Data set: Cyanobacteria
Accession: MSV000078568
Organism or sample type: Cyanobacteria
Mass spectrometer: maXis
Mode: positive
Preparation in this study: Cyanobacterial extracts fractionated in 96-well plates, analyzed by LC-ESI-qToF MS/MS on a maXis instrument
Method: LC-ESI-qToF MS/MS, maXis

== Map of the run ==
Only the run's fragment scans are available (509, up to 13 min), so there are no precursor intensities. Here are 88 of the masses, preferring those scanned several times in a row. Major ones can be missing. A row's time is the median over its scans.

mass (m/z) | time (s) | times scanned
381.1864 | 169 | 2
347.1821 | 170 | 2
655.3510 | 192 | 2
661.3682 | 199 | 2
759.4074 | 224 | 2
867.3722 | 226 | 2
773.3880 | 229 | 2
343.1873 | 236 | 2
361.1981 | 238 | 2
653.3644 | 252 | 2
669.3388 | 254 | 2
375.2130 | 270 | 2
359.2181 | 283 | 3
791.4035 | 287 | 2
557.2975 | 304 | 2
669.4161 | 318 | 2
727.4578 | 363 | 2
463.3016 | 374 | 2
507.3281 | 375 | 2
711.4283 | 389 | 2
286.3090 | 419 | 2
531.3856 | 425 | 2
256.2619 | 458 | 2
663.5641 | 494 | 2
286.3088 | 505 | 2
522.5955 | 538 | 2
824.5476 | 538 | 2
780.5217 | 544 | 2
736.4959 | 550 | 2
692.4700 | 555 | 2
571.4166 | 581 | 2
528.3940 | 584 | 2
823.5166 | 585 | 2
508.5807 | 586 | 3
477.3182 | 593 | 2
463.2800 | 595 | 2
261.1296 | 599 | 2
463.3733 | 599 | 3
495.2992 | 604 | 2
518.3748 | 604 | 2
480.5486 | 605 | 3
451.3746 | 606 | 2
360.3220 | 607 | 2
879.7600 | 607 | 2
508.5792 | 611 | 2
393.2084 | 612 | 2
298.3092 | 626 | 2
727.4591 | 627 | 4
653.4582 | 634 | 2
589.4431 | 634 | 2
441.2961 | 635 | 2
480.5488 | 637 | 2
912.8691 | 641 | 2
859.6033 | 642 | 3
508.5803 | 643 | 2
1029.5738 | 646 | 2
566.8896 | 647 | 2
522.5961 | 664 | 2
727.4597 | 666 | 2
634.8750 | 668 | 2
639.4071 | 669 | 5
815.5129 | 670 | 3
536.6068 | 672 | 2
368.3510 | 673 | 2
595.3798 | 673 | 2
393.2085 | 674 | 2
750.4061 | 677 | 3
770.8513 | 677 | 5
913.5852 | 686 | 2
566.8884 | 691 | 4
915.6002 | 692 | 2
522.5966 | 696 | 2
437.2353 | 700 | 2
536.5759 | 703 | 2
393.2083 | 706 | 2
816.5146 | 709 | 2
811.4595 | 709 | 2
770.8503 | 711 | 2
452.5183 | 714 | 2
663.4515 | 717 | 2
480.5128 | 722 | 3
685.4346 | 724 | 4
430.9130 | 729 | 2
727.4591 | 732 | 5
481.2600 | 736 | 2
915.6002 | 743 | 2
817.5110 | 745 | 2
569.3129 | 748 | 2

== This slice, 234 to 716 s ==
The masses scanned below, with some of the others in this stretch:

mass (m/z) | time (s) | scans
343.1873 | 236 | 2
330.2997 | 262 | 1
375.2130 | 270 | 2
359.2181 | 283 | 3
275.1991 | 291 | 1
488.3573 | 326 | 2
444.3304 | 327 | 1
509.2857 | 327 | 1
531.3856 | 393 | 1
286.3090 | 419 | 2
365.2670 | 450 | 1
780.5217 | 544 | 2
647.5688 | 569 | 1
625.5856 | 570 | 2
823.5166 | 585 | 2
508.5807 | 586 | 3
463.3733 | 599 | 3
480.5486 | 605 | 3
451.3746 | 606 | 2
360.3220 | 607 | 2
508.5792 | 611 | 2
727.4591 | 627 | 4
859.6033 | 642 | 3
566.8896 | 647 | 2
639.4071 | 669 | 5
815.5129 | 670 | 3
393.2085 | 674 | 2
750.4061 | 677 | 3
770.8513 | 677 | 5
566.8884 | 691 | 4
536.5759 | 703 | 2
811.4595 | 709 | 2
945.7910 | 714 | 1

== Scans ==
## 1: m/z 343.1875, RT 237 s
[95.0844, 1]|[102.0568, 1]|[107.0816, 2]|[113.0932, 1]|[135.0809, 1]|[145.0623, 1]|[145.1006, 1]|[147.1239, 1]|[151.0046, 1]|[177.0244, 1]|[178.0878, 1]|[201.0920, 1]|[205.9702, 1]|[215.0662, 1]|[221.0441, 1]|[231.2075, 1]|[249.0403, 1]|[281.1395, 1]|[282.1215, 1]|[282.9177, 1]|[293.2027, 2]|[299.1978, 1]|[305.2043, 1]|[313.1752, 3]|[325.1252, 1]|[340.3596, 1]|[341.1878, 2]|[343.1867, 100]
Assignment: Ion formula probably C19H28NaO4+.

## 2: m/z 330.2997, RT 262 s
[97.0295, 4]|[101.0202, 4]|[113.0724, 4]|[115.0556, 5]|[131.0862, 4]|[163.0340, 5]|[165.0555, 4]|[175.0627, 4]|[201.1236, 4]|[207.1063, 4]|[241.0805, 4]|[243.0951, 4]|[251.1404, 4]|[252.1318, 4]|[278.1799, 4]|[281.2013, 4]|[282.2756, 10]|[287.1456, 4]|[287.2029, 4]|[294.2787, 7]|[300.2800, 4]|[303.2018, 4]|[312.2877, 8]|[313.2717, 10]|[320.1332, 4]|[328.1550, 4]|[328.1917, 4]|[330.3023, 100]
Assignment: Ion formula probably C19H40NO3+.

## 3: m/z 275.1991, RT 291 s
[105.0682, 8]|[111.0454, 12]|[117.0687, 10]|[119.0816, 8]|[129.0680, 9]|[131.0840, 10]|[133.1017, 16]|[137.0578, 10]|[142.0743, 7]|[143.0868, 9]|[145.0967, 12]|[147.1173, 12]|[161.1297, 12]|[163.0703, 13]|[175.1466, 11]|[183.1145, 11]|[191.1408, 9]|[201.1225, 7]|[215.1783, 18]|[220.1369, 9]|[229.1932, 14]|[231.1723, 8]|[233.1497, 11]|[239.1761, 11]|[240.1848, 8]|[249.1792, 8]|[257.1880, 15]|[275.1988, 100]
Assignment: Ion formula probably C18H27O2+. Estimated probability 0.68.
Assigned peaks: 105.0682: C8H9+; 111.0454: C6H7O2+; 117.0687: C9H9+; 129.0680: C10H9+; 131.0840: C10H11+; 133.1017: C10H13+; 137.0578: C8H9O2+; 143.0868: C11H11+; 147.1173: C11H15+; 175.1466: C13H19+; 191.1408: C13H19O+; 215.1783: C16H23+; 229.1932: C17H25+; 231.1723: C16H23O+; 257.1880: C18H25O+; 275.1988: C18H27O2+ precursor

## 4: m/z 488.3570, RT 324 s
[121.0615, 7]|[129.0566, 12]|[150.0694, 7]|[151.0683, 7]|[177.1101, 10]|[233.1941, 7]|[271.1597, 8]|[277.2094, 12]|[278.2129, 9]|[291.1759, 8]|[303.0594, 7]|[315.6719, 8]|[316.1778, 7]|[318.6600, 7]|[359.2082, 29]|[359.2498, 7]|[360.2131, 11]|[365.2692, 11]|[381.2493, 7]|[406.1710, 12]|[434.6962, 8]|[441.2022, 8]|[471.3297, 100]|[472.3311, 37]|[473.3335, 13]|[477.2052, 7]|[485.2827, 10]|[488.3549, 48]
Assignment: The ion is C26H50NO7+. This scan alone may not settle the call. Estimated probability 0.96.
Assigned peaks: 316.1778: C15H26NO6+; 359.2082: C18H31O7+; 471.3297: C26H47O7+; 488.3549: C26H50NO7+ precursor

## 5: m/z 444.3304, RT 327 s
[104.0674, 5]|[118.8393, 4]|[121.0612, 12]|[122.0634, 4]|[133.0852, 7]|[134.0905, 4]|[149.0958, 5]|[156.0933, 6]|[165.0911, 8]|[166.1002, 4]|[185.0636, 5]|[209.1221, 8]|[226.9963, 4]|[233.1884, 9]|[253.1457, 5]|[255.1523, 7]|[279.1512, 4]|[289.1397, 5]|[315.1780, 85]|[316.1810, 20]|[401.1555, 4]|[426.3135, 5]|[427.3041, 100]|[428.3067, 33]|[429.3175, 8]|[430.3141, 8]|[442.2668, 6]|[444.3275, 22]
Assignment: Likely CC(C)(C)CC(C)(C)c1ccc(OCCOCCOCCOCCOCCO)cc1 (C24H42O6, [M+NH4]+). Estimated probability 0.71.
Assigned peaks: 149.0958: C10H13O+; 165.0911: C10H13O2+; 233.1884: C16H25O+; 315.1780: C16H27O6+; 427.3041: C24H43O6+; 444.3275: C24H46NO6+ precursor
Candidates for C24H42O6 [M+NH4]+, with the chance of each: CC(C)(C)CC(C)(C)c1ccc(OCCOCCOCCOCCOCCO)cc1 (0.71); CCCCCC(C)(C)c1ccc(OCCOCCOCCOCCOCCO)cc1 (0.05); none of these (0.24)

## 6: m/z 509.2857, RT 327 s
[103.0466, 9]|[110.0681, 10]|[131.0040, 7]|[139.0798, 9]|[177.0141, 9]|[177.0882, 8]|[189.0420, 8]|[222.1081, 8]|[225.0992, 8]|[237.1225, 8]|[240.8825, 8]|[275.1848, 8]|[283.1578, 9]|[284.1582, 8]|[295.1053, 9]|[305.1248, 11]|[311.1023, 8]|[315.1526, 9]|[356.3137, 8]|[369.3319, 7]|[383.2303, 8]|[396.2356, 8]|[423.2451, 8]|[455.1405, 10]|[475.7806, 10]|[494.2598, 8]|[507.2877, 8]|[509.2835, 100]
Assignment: Ion formula probably C26H46KO7+. This ion alone may not settle the call.

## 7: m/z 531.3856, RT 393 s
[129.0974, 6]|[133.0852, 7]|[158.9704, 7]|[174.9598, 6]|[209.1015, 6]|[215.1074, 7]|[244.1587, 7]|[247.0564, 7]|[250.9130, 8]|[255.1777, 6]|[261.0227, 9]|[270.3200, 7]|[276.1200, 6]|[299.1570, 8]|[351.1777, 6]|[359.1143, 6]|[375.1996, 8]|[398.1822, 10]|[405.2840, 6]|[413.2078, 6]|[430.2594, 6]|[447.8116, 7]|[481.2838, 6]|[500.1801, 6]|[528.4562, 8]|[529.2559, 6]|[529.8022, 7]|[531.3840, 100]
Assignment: Ion formula probably C27H56NaO8+. This ion alone may not settle the call.

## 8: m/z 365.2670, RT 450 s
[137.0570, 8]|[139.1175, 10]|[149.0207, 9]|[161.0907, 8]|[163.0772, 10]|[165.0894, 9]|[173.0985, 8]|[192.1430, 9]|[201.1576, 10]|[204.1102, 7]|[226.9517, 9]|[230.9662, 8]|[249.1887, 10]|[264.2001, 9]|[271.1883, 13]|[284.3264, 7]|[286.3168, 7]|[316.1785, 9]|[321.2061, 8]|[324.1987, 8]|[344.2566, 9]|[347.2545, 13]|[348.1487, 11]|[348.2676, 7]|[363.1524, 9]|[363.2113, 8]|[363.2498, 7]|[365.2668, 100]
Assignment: Ion formula probably C22H37O4+. This scan alone may not settle the call.

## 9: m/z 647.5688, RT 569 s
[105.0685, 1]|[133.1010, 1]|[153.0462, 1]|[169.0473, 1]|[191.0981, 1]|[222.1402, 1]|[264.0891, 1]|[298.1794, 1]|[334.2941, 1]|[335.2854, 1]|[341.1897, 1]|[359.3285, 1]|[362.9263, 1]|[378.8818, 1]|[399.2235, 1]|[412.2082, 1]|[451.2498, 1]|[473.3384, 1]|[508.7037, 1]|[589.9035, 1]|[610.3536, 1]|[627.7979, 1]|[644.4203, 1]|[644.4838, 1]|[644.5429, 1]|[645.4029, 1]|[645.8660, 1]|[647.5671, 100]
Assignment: Ion formula probably C38H76N2NaO4+. This ion alone may not settle the call.

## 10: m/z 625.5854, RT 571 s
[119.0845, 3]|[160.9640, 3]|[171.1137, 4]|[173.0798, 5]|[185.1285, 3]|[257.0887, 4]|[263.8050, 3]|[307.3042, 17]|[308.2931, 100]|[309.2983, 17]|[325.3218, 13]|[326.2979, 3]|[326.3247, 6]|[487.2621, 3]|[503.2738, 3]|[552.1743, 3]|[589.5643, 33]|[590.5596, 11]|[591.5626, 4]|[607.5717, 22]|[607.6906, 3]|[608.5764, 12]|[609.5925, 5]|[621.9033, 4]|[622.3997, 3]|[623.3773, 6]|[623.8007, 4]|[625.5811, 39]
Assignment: Ion formula probably C38H77N2O4+. This scan alone may not settle the call. Estimated probability 0.79.
Assigned peaks: 173.0798: C8H13O4+; 308.2931: C20H38NO+; 325.3218: C20H41N2O+; 589.5643: C38H73N2O2+; 607.5717: C38H75N2O3+; 625.5811: C38H77N2O4+ precursor
Candidates for C38H76N2O4 [M+H]+, with the chance of each: CCCCCCCCCCCCCCCCC(O)C(=O)NCCNC(=O)C(O)CCCCCCCCCCCCCCCC (0.09); CCCCCCC(O)CCCCCCCCCCC(=O)NCCNC(=O)CCCCCCCCCCC(O)CCCCCC (0.05); O=C(CCCCCCCCCCCCCCCCCO)NCCNC(=O)CCCCCCCCCCCCCCCCCO (0.05); none of these (0.81)

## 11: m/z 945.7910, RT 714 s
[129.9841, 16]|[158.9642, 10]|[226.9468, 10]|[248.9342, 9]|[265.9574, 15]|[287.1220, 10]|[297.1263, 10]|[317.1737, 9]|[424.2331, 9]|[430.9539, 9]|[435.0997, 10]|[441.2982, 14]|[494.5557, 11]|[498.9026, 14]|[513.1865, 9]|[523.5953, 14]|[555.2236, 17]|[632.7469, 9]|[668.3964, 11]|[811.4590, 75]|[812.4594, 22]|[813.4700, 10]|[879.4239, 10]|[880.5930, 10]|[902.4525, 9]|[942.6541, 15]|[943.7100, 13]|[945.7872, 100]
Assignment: Ion formula probably C60H106NaO6+. This ion alone may not settle the call. Some main peaks are unassigned, so the spectrum may be mixed.

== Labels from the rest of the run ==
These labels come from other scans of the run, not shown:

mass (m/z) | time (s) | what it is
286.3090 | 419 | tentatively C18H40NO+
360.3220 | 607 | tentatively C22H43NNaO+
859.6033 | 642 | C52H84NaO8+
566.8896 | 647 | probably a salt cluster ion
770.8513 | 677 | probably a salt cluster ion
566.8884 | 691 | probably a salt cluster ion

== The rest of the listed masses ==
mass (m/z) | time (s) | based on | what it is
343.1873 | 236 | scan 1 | tentatively C19H28NaO4+
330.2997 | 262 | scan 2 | tentatively C19H40NO3+
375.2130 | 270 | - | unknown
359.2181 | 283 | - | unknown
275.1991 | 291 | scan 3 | tentatively C18H27O2+
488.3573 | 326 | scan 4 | probably C26H50NO7+
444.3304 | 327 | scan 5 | likely CC(C)(C)CC(C)(C)c1ccc(OCCOCCOCCOCCOCCO)cc1, C24H42O6 [M+NH4]+, usually a lab contaminant
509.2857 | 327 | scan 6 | tentatively C26H46KO7+
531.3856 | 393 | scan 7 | tentatively C27H56NaO8+
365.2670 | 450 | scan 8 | tentatively C22H37O4+
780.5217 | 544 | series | probably a PEG-type polymer or detergent, in a series with steps of C2H4O
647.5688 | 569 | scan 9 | tentatively C38H76N2NaO4+
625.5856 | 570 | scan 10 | tentatively C38H77N2O4+
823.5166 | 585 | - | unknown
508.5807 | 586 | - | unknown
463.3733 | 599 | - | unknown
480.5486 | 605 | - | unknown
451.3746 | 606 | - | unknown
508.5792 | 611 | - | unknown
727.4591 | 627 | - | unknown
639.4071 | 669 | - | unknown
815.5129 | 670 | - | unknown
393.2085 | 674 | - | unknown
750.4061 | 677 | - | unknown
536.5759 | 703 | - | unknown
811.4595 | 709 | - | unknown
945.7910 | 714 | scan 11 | tentatively C60H106NaO6+ (the spectrum may be mixed)